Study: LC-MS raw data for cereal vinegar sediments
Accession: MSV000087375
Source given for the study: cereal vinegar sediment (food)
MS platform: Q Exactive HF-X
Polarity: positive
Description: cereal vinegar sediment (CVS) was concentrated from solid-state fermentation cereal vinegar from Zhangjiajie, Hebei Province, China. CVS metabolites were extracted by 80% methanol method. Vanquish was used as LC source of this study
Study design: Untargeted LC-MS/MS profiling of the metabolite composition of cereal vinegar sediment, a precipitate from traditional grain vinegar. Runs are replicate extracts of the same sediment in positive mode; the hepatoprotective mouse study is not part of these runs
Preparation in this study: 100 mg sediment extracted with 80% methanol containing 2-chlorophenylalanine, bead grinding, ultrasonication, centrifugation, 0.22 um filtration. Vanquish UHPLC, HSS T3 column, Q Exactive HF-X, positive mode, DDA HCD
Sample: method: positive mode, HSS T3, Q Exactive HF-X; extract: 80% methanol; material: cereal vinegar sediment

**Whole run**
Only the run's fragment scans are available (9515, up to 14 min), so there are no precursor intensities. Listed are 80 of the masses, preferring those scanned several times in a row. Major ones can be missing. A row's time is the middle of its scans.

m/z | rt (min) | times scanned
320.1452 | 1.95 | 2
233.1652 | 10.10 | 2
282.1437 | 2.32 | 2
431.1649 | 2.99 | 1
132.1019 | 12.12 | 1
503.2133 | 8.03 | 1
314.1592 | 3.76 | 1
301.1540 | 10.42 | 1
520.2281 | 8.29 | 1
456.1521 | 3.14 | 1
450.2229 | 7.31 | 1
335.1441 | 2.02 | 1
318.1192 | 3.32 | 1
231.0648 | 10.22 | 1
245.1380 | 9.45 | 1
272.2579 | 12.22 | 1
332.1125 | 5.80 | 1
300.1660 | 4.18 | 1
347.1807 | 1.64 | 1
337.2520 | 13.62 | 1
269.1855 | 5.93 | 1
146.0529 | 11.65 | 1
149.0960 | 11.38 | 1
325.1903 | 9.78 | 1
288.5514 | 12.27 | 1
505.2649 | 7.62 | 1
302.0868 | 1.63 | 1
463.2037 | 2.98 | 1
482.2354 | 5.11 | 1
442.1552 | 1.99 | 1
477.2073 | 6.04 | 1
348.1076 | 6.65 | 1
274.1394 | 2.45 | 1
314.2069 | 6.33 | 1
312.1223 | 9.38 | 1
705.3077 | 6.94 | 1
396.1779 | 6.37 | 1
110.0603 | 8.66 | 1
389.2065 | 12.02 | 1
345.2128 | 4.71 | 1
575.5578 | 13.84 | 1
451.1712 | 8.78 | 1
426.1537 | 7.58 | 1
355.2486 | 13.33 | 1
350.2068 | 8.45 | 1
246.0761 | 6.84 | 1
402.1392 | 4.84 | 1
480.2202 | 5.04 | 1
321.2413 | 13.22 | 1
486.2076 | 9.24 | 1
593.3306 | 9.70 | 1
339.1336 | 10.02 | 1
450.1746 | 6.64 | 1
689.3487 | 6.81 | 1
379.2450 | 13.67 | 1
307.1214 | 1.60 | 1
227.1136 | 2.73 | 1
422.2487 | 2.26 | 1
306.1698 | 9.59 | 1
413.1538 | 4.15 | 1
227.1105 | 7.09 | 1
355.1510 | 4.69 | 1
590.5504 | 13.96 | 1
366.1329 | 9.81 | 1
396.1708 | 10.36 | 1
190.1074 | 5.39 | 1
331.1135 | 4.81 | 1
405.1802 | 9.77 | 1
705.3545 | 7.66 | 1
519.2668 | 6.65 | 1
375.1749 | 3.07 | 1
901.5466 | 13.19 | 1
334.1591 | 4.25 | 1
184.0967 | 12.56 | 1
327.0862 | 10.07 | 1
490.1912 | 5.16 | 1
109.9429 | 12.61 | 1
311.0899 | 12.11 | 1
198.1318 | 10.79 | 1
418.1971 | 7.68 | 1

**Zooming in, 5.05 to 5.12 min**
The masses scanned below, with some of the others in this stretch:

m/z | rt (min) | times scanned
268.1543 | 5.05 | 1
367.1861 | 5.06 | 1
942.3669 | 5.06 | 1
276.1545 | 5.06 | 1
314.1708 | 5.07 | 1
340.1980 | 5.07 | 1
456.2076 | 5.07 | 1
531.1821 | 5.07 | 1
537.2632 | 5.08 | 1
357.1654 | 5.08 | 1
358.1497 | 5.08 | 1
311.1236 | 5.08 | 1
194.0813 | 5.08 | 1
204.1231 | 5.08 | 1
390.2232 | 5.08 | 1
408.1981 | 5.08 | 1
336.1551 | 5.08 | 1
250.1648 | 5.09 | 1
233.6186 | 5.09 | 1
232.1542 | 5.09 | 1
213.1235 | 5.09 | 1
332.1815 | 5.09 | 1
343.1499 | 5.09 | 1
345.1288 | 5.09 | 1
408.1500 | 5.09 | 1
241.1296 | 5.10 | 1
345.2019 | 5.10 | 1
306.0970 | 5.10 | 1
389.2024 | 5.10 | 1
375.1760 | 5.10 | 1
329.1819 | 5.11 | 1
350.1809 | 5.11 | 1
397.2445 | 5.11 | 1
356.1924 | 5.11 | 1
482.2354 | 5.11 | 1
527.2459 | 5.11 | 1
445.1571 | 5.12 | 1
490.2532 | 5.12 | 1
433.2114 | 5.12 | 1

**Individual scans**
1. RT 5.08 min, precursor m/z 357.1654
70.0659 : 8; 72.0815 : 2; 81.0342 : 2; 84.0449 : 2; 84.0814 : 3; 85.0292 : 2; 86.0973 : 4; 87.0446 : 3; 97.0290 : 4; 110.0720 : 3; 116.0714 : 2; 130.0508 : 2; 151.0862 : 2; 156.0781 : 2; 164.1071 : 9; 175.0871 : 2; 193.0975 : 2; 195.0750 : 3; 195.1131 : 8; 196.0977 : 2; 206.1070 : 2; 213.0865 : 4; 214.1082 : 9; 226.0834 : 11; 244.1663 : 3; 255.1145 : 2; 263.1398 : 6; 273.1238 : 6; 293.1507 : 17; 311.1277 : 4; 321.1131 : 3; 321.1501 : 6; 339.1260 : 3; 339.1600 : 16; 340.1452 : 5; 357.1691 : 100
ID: Best ion formula, uncertain: C16H25N2O7+. Another ion of the same compound would help confirm this. Confidence 0.81.
Peak assignments: 70.0659 C4H8N+; 72.0815 C4H10N+; 81.0342 C5H5O+; 84.0449 C4H6NO+; 84.0814 C5H10N+; 85.0292 C4H5O2+; 86.0973 C5H12N+; 87.0446 C4H7O2+; 97.0290 C5H5O2+; 116.0714 C5H10NO2+; 130.0508 C5H8NO3+; 164.1071 C10H14NO+; 175.0871 C10H11N2O+; 193.0975 C10H13N2O2+; 195.1131 C10H15N2O2+; 196.0977 C10H14NO3+; 214.1082 C10H16NO4+; 255.1145 C15H15N2O2+; 263.1398 C14H19N2O3+ (loss of C2H6O4); 273.1238 C15H17N2O3+; 293.1507 C15H21N2O4+ (loss of CH2O2 + H2O); 357.1691 C16H25N2O7+ precursor

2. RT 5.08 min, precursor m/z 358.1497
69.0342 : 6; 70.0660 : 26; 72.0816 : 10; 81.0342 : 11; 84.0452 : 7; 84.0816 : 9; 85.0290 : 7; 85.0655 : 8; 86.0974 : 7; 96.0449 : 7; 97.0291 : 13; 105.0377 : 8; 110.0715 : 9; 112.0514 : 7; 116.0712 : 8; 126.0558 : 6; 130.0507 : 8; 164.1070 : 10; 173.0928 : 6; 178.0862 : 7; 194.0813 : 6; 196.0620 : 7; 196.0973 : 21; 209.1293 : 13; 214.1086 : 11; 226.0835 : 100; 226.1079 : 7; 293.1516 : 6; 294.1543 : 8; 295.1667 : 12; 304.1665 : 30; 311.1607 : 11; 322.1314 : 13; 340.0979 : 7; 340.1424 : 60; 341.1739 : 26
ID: Precursor loses 2 H2O to 322.1314, C6H10O5 to 196.0973. Fragments with one fitting formula: 173.0928 C7H13N2O3+, 130.0507 C5H8NO3+, 126.0558 C6H8NO2+, 116.0712 C5H10NO2+, 112.0514 C4H6N3O+, 110.0715 C5H8N3+, 97.0291 C5H5O2+, 96.0449 C5H6NO+, 85.0655 C5H9O+, 85.0290 C4H5O2+, 84.0816 C5H10N+, 84.0452 C4H6NO+, 81.0342 C5H5O+, 72.0816 C4H10N+, 70.0660 C4H8N+, 69.0342 C4H5O+. Formula: undetermined. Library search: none.

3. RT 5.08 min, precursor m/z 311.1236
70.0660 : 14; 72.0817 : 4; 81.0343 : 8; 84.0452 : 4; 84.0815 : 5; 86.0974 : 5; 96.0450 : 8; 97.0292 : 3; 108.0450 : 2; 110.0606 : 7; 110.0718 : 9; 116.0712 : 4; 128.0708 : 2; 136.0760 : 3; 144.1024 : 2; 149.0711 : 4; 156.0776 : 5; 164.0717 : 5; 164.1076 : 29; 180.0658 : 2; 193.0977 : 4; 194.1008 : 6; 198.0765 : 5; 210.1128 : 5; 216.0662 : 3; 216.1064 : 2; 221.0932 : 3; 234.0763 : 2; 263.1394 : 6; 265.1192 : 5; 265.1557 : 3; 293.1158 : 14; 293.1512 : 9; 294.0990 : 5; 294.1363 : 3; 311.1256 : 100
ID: Best ion formula, uncertain: C14H19N2O6+. Confidence 0.84.
Peak assignments: 70.0660 C4H8N+; 72.0817 C4H10N+; 81.0343 C5H5O+; 84.0452 C4H6NO+; 84.0815 C5H10N+; 86.0974 C5H12N+; 96.0450 C5H6NO+; 97.0292 C5H5O2+; 108.0450 C6H6NO+; 110.0606 C6H8NO+; 116.0712 C5H10NO2+; 128.0708 C6H10NO2+; 136.0760 C8H10NO+; 144.1024 C7H14NO2+; 149.0711 C8H9N2O+; 164.0717 C9H10NO2+; 164.1076 C10H14NO+; 180.0658 C9H10NO3+; 193.0977 C10H13N2O2+; 198.0765 C9H12NO4+; 210.1128 C11H16NO3+; 216.0662 C12H10NO3+; 221.0932 C11H13N2O3+ (loss of C3H6O3); 234.0763 C12H12NO4+ (loss of C2H7NO2); 265.1192 C13H17N2O4+ (loss of CH2O2); 294.0990 C14H16NO6+ (loss of NH3); 311.1256 C14H19N2O6+ precursor

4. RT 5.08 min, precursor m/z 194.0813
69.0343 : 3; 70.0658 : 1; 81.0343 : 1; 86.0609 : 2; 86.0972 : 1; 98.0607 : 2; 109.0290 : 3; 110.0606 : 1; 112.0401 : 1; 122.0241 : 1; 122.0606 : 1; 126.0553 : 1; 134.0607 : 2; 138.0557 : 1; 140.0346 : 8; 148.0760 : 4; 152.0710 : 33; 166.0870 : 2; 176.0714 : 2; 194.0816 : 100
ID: The ion is C10H12NO3+. Confidence 1.00.
Peak assignments: 69.0343 C4H5O+; 86.0609 C4H8NO+; 98.0607 C5H8NO+ (loss of C5H4O2); 109.0290 C6H5O2+ (loss of C4H7NO); 134.0607 C8H8NO+ (loss of C2H4O2); 140.0346 C6H6NO3+ (loss of C4H6); 148.0760 C9H10NO+ (loss of CH2O2); 152.0710 C8H10NO2+ (loss of C2H2O); 166.0870 C9H12NO2+ (loss of CO); 176.0714 C10H10NO2+ (loss of H2O); 194.0816 C10H12NO3+ precursor

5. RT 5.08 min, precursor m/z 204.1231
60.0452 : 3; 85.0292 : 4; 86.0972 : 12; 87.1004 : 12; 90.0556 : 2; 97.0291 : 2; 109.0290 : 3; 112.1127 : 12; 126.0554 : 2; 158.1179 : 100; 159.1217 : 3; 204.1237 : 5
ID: The ion is C9H18NO4+. Confidence 1.00. Class: Carboxylic acids and derivatives.
Peak assignments: 85.0292 C4H5O2+; 86.0972 C5H12N+; 112.1127 C7H14N+ (loss of C2H4O4); 158.1179 C8H16NO2+ (loss of CH2O2); 204.1237 C9H18NO4+ precursor

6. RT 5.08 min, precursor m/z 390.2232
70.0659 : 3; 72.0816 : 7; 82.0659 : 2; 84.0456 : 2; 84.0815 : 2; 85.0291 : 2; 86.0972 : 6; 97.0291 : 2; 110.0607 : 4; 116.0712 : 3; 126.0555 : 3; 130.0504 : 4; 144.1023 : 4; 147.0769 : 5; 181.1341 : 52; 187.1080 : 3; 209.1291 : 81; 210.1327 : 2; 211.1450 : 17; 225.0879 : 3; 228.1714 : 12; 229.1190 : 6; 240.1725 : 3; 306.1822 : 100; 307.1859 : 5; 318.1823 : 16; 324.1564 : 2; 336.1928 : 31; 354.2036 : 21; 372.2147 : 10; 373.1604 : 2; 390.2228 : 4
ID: Likely formula C17H31N3O7 ([M+H]+, ion C17H32N3O7+). Confidence 0.86.
Peak assignments: 72.0816 C4H10N+; 86.0972 C5H12N+; 110.0607 C6H8NO+; 147.0769 C5H11N2O3+; 181.1341 C10H17N2O+; 209.1291 C11H17N2O2+; 211.1450 C11H19N2O2+; 228.1714 C11H22N3O2+; 229.1190 C10H17N2O4+; 306.1822 C16H24N3O3+; 318.1823 C17H24N3O3+; 336.1928 C17H26N3O4+ (loss of 3 H2O); 354.2036 C17H28N3O5+ (loss of 2 H2O); 372.2147 C17H30N3O6+ (loss of H2O); 390.2228 C17H32N3O7+ precursor

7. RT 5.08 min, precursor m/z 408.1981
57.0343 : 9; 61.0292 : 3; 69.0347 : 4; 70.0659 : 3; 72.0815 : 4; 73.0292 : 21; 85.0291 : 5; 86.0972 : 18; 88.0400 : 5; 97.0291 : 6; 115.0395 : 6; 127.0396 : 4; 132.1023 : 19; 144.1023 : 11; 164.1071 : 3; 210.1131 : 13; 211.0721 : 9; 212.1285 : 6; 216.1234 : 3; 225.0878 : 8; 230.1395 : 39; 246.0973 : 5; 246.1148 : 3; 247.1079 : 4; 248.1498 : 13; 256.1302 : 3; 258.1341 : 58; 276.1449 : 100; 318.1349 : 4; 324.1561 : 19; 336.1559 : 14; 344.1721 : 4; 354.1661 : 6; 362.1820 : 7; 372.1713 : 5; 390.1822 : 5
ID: Fragments with one fitting formula: 144.1023 C7H14NO2+, 132.1023 C6H14NO2+, 115.0395 C5H7O3+, 97.0291 C5H5O2+, 88.0400 C3H6NO2+, 86.0972 C5H12N+, 73.0292 C3H5O2+, 57.0343 C3H5O+. Formula: undetermined. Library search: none.

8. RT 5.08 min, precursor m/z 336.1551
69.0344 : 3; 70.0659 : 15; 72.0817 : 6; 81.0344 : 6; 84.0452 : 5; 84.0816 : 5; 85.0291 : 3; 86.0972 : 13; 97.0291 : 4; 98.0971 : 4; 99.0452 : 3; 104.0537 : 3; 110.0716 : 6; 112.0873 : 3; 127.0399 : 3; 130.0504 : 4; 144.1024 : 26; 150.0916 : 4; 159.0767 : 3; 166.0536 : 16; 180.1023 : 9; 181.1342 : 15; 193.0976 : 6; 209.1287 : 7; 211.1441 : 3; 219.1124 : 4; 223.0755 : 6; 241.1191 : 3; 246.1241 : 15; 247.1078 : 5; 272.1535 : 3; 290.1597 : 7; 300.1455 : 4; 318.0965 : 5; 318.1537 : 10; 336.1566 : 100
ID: Best ion formula, uncertain: C16H22N3O5+. The call may need more than this one scan. Confidence 0.73.
Peak assignments: 69.0344 C4H5O+; 70.0659 C4H8N+; 72.0817 C4H10N+; 81.0344 C5H5O+; 84.0452 C4H6NO+; 84.0816 C5H10N+; 85.0291 C4H5O2+; 86.0972 C5H12N+; 97.0291 C5H5O2+; 98.0971 C6H12N+; 99.0452 C5H7O2+; 110.0716 C5H8N3+; 112.0873 C5H10N3+; 127.0399 C6H7O3+; 130.0504 C5H8NO3+; 144.1024 C7H14NO2+; 150.0916 C9H12NO+; 159.0767 C6H11N2O3+; 166.0536 C11H6N2+•; 180.1023 C10H14NO2+; 181.1342 C10H17N2O+; 193.0976 C10H13N2O2+; 209.1287 C11H17N2O2+; 211.1441 C11H19N2O2+; 223.0755 C15H11O2+; 241.1191 C11H17N2O4+ (loss of C5H5NO); 246.1241 C13H16N3O2+ (loss of C3H6O3); 336.1566 C16H22N3O5+ precursor

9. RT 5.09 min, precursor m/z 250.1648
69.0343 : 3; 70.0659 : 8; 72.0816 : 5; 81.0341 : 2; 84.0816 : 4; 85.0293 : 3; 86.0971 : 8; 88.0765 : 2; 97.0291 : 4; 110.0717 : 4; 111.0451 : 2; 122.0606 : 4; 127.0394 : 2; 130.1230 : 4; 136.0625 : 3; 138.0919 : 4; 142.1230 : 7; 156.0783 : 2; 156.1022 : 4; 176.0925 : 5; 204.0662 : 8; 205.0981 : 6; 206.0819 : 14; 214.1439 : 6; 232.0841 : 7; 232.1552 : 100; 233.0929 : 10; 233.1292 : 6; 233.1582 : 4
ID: Likely formula C11H23NO5 ([M+H]+, ion C11H24NO5+). Confidence 0.95.
Peak assignments: 70.0659 C4H8N+; 72.0816 C4H10N+; 86.0971 C5H12N+; 142.1230 C8H16NO+; 156.1022 C8H14NO2+; 176.0925 C7H14NO4+ (loss of C4H10O); 214.1439 C11H20NO3+ (loss of 2 H2O); 232.1552 C11H22NO4+ (loss of H2O)

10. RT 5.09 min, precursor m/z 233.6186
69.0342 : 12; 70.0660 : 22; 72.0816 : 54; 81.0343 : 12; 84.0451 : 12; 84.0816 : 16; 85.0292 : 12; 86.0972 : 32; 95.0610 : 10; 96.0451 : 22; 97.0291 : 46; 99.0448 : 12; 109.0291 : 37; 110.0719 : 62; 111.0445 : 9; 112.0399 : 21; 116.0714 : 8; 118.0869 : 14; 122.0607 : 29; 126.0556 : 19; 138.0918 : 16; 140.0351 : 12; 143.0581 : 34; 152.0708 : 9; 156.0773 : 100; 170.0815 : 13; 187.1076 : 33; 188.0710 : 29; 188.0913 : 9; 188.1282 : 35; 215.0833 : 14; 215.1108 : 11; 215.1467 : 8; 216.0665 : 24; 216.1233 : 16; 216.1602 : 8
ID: Formula: undetermined. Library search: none.

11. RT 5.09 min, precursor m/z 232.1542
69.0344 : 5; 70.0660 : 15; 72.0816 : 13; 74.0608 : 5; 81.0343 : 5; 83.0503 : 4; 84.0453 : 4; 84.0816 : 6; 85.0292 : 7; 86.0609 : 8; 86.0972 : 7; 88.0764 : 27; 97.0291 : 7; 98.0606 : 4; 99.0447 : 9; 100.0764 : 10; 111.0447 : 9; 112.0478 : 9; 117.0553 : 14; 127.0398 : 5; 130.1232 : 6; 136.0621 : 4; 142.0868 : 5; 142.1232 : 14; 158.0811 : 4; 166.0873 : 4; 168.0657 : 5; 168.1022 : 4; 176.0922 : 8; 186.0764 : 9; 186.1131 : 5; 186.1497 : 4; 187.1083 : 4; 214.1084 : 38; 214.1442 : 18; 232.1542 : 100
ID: The ion is C11H22NO4+. Confidence 0.99.
Peak assignments: 69.0344 C4H5O+; 70.0660 C4H8N+; 72.0816 C4H10N+; 74.0608 C3H8NO+; 81.0343 C5H5O+; 83.0503 C5H7O+; 84.0453 C4H6NO+; 84.0816 C5H10N+; 85.0292 C4H5O2+; 86.0609 C4H8NO+; 86.0972 C5H12N+; 88.0764 C4H10NO+; 97.0291 C5H5O2+; 98.0606 C5H8NO+; 99.0447 C5H7O2+; 100.0764 C5H10NO+; 111.0447 C6H7O2+; 117.0553 C5H9O3+; 127.0398 C6H7O3+; 130.1232 C7H16NO+; 142.0868 C7H12NO2+ (loss of C4H10O2); 142.1232 C8H16NO+ (loss of C3H6O3); 158.0811 C7H12NO3+ (loss of C4H10O); 166.0873 C9H12NO2+; 168.1022 C9H14NO2+; 176.0922 C7H14NO4+ (loss of C4H8); 186.1131 C9H16NO3+ (loss of C2H6O); 186.1497 C10H20NO2+ (loss of CH2O2); 214.1442 C11H20NO3+ (loss of H2O); 232.1542 C11H22NO4+ precursor

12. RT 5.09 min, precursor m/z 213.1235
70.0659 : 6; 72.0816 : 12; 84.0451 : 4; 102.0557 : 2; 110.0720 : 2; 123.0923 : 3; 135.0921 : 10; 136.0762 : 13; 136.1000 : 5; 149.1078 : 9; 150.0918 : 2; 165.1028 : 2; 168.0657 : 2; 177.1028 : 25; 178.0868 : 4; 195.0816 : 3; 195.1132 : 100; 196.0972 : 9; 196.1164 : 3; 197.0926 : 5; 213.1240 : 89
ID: The ion is C10H17N2O3+. Confidence 1.00.
Peak assignments: 70.0659 C4H8N+; 72.0816 C4H10N+; 135.0921 C8H11N2+ (loss of C2H6O3); 136.0762 C8H10NO+ (loss of C2H7NO2); 149.1078 C9H13N2+ (loss of CH2O2 + H2O); 177.1028 C10H13N2O+ (loss of 2 H2O); 195.1132 C10H15N2O2+ (loss of H2O); 196.0972 C10H14NO3+ (loss of NH3); 197.0926 C9H13N2O3+ (loss of CH4); 213.1240 C10H17N2O3+ precursor

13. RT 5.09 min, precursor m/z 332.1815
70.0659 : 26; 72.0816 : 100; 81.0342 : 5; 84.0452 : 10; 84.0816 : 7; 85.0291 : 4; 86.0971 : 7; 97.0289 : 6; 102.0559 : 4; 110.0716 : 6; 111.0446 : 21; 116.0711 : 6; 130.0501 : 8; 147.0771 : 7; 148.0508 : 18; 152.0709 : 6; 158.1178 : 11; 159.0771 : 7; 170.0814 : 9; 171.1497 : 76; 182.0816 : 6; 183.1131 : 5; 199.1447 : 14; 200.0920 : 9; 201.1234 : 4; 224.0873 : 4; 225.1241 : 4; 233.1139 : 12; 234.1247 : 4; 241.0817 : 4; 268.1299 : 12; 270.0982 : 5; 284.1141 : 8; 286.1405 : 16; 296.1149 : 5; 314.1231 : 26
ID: Likely formula C14H25N3O6 ([M+H]+, ion C14H26N3O6+). Confidence 1.00.
Peak assignments: 70.0659 C4H8N+; 72.0816 C4H10N+; 81.0342 C5H5O+; 84.0452 C4H6NO+; 84.0816 C5H10N+; 85.0291 C4H5O2+; 86.0971 C5H12N+; 97.0289 C5H5O2+; 110.0716 C5H8N3+; 111.0446 C6H7O2+; 116.0711 C5H10NO2+; 130.0501 C5H8NO3+; 147.0771 C5H11N2O3+; 148.0508 C7H6N3O+; 152.0709 C8H10NO2+; 158.1178 C8H16NO2+; 159.0771 C6H11N2O3+; 170.0814 C8H12NO3+; 171.1497 C9H19N2O+; 182.0816 C9H12NO3+; 183.1131 C9H15N2O2+; 199.1447 C10H19N2O2+; 200.0920 C9H14NO4+; 233.1139 C9H17N2O5+ (loss of C5H9NO); 268.1299 C12H18N3O4+; 286.1405 C12H20N3O5+ (loss of C2H6O)

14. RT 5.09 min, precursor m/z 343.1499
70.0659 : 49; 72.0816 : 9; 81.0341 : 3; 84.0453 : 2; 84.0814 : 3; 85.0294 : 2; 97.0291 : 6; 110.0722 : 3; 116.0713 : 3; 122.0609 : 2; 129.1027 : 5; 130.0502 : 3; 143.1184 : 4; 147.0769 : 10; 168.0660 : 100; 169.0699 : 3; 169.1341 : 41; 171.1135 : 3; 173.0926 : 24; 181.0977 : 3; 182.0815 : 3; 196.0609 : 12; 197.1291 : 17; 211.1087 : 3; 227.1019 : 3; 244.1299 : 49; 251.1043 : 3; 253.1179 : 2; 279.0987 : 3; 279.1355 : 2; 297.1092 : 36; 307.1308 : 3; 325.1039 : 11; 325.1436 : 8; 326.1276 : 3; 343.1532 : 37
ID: Best ion formula, uncertain: C15H23N2O7+. Confidence 0.79.
Peak assignments: 70.0659 C4H8N+; 72.0816 C4H10N+; 97.0291 C5H5O2+; 129.1027 C6H13N2O+; 147.0769 C5H11N2O3+; 168.0660 C8H10NO3+; 169.1341 C9H17N2O+; 173.0926 C7H13N2O3+; 196.0609 C9H10NO4+; 197.1291 C10H17N2O2+; 297.1092 C13H17N2O6+ (loss of C2H6O); 343.1532 C15H23N2O7+ precursor

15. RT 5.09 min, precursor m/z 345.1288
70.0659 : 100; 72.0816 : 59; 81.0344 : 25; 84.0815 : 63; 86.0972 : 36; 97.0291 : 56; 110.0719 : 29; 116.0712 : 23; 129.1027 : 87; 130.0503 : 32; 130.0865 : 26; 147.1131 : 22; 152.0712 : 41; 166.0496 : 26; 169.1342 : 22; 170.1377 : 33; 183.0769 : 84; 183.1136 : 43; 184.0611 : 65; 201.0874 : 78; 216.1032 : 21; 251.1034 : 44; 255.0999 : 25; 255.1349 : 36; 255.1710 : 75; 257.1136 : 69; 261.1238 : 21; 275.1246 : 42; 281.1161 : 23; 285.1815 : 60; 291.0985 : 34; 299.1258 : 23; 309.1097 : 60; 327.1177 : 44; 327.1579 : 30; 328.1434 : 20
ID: Best ion formula, uncertain: C14H21N2O8+. Confidence 0.83.
Peak assignments: 70.0659 C4H8N+; 72.0816 C4H10N+; 81.0344 C5H5O+; 84.0815 C5H10N+; 86.0972 C5H12N+; 97.0291 C5H5O2+; 116.0712 C5H10NO2+; 129.1027 C6H13N2O+; 130.0503 C5H8NO3+; 130.0865 C6H12NO2+; 147.1131 C6H15N2O2+; 152.0712 C8H10NO2+; 169.1342 C9H17N2O+; 183.0769 C8H11N2O3+; 183.1136 C9H15N2O2+; 184.0611 C8H10NO4+; 201.0874 C8H13N2O4+; 216.1032 C13H14NO2+; 251.1034 C12H15N2O4+ (loss of C2H6O4); 255.1349 C12H19N2O4+ (loss of C2H2O4); 257.1136 C11H17N2O5+ (loss of C3H4O3); 275.1246 C11H19N2O6+ (loss of C3H2O2); 291.0985 C14H15N2O5+ (loss of 3 H2O); 299.1258 C13H19N2O6+ (loss of CH2O2); 309.1097 C14H17N2O6+ (loss of 2 H2O)

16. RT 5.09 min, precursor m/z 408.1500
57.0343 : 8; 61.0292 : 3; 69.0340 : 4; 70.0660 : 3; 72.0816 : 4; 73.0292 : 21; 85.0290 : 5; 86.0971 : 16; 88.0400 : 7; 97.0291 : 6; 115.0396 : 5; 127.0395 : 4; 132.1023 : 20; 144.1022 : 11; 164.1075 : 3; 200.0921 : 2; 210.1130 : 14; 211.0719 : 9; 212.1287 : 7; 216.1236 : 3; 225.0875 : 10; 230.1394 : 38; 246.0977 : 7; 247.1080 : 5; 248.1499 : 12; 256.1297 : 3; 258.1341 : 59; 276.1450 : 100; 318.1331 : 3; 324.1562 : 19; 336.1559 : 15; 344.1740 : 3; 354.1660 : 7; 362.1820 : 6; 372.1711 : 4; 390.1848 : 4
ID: Fragments with one fitting formula: 144.1022 C7H14NO2+, 132.1023 C6H14NO2+, 97.0291 C5H5O2+, 88.0400 C3H6NO2+, 86.0971 C5H12N+, 73.0292 C3H5O2+, 57.0343 C3H5O+. Formula: undetermined. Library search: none.

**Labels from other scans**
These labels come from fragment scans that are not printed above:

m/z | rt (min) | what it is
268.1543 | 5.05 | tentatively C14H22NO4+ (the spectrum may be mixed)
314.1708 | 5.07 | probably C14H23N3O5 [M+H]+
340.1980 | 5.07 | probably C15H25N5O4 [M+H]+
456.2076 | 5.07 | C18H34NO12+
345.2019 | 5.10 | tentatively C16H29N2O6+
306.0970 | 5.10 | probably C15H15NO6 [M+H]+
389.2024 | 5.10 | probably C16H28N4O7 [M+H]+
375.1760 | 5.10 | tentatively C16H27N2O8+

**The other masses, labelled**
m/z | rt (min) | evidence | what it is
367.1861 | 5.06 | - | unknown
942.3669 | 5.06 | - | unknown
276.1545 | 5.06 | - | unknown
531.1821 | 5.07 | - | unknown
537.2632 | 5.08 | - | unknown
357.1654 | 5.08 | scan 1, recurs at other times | tentatively C16H25N2O7+ (perhaps background, or a peak's tail)
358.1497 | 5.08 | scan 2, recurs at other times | unknown (perhaps background, or a peak's tail)
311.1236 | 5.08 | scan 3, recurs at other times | tentatively C14H19N2O6+ (perhaps background, or a peak's tail)
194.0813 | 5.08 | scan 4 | C10H12NO3+
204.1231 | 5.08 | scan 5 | C9H18NO4+
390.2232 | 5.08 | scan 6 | probably C17H31N3O7 [M+H]+
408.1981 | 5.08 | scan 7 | unknown
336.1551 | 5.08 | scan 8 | tentatively C16H22N3O5+
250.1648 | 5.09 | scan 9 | probably C11H23NO5 [M+H]+
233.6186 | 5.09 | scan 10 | unknown
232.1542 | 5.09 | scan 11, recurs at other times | C11H22NO4+ (perhaps background, or a peak's tail)
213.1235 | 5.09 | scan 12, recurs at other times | C10H17N2O3+ (perhaps background, or a peak's tail)
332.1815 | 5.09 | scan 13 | probably C14H25N3O6 [M+H]+
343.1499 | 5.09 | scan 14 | tentatively C15H23N2O7+
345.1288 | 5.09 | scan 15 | tentatively C14H21N2O8+
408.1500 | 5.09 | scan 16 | unknown
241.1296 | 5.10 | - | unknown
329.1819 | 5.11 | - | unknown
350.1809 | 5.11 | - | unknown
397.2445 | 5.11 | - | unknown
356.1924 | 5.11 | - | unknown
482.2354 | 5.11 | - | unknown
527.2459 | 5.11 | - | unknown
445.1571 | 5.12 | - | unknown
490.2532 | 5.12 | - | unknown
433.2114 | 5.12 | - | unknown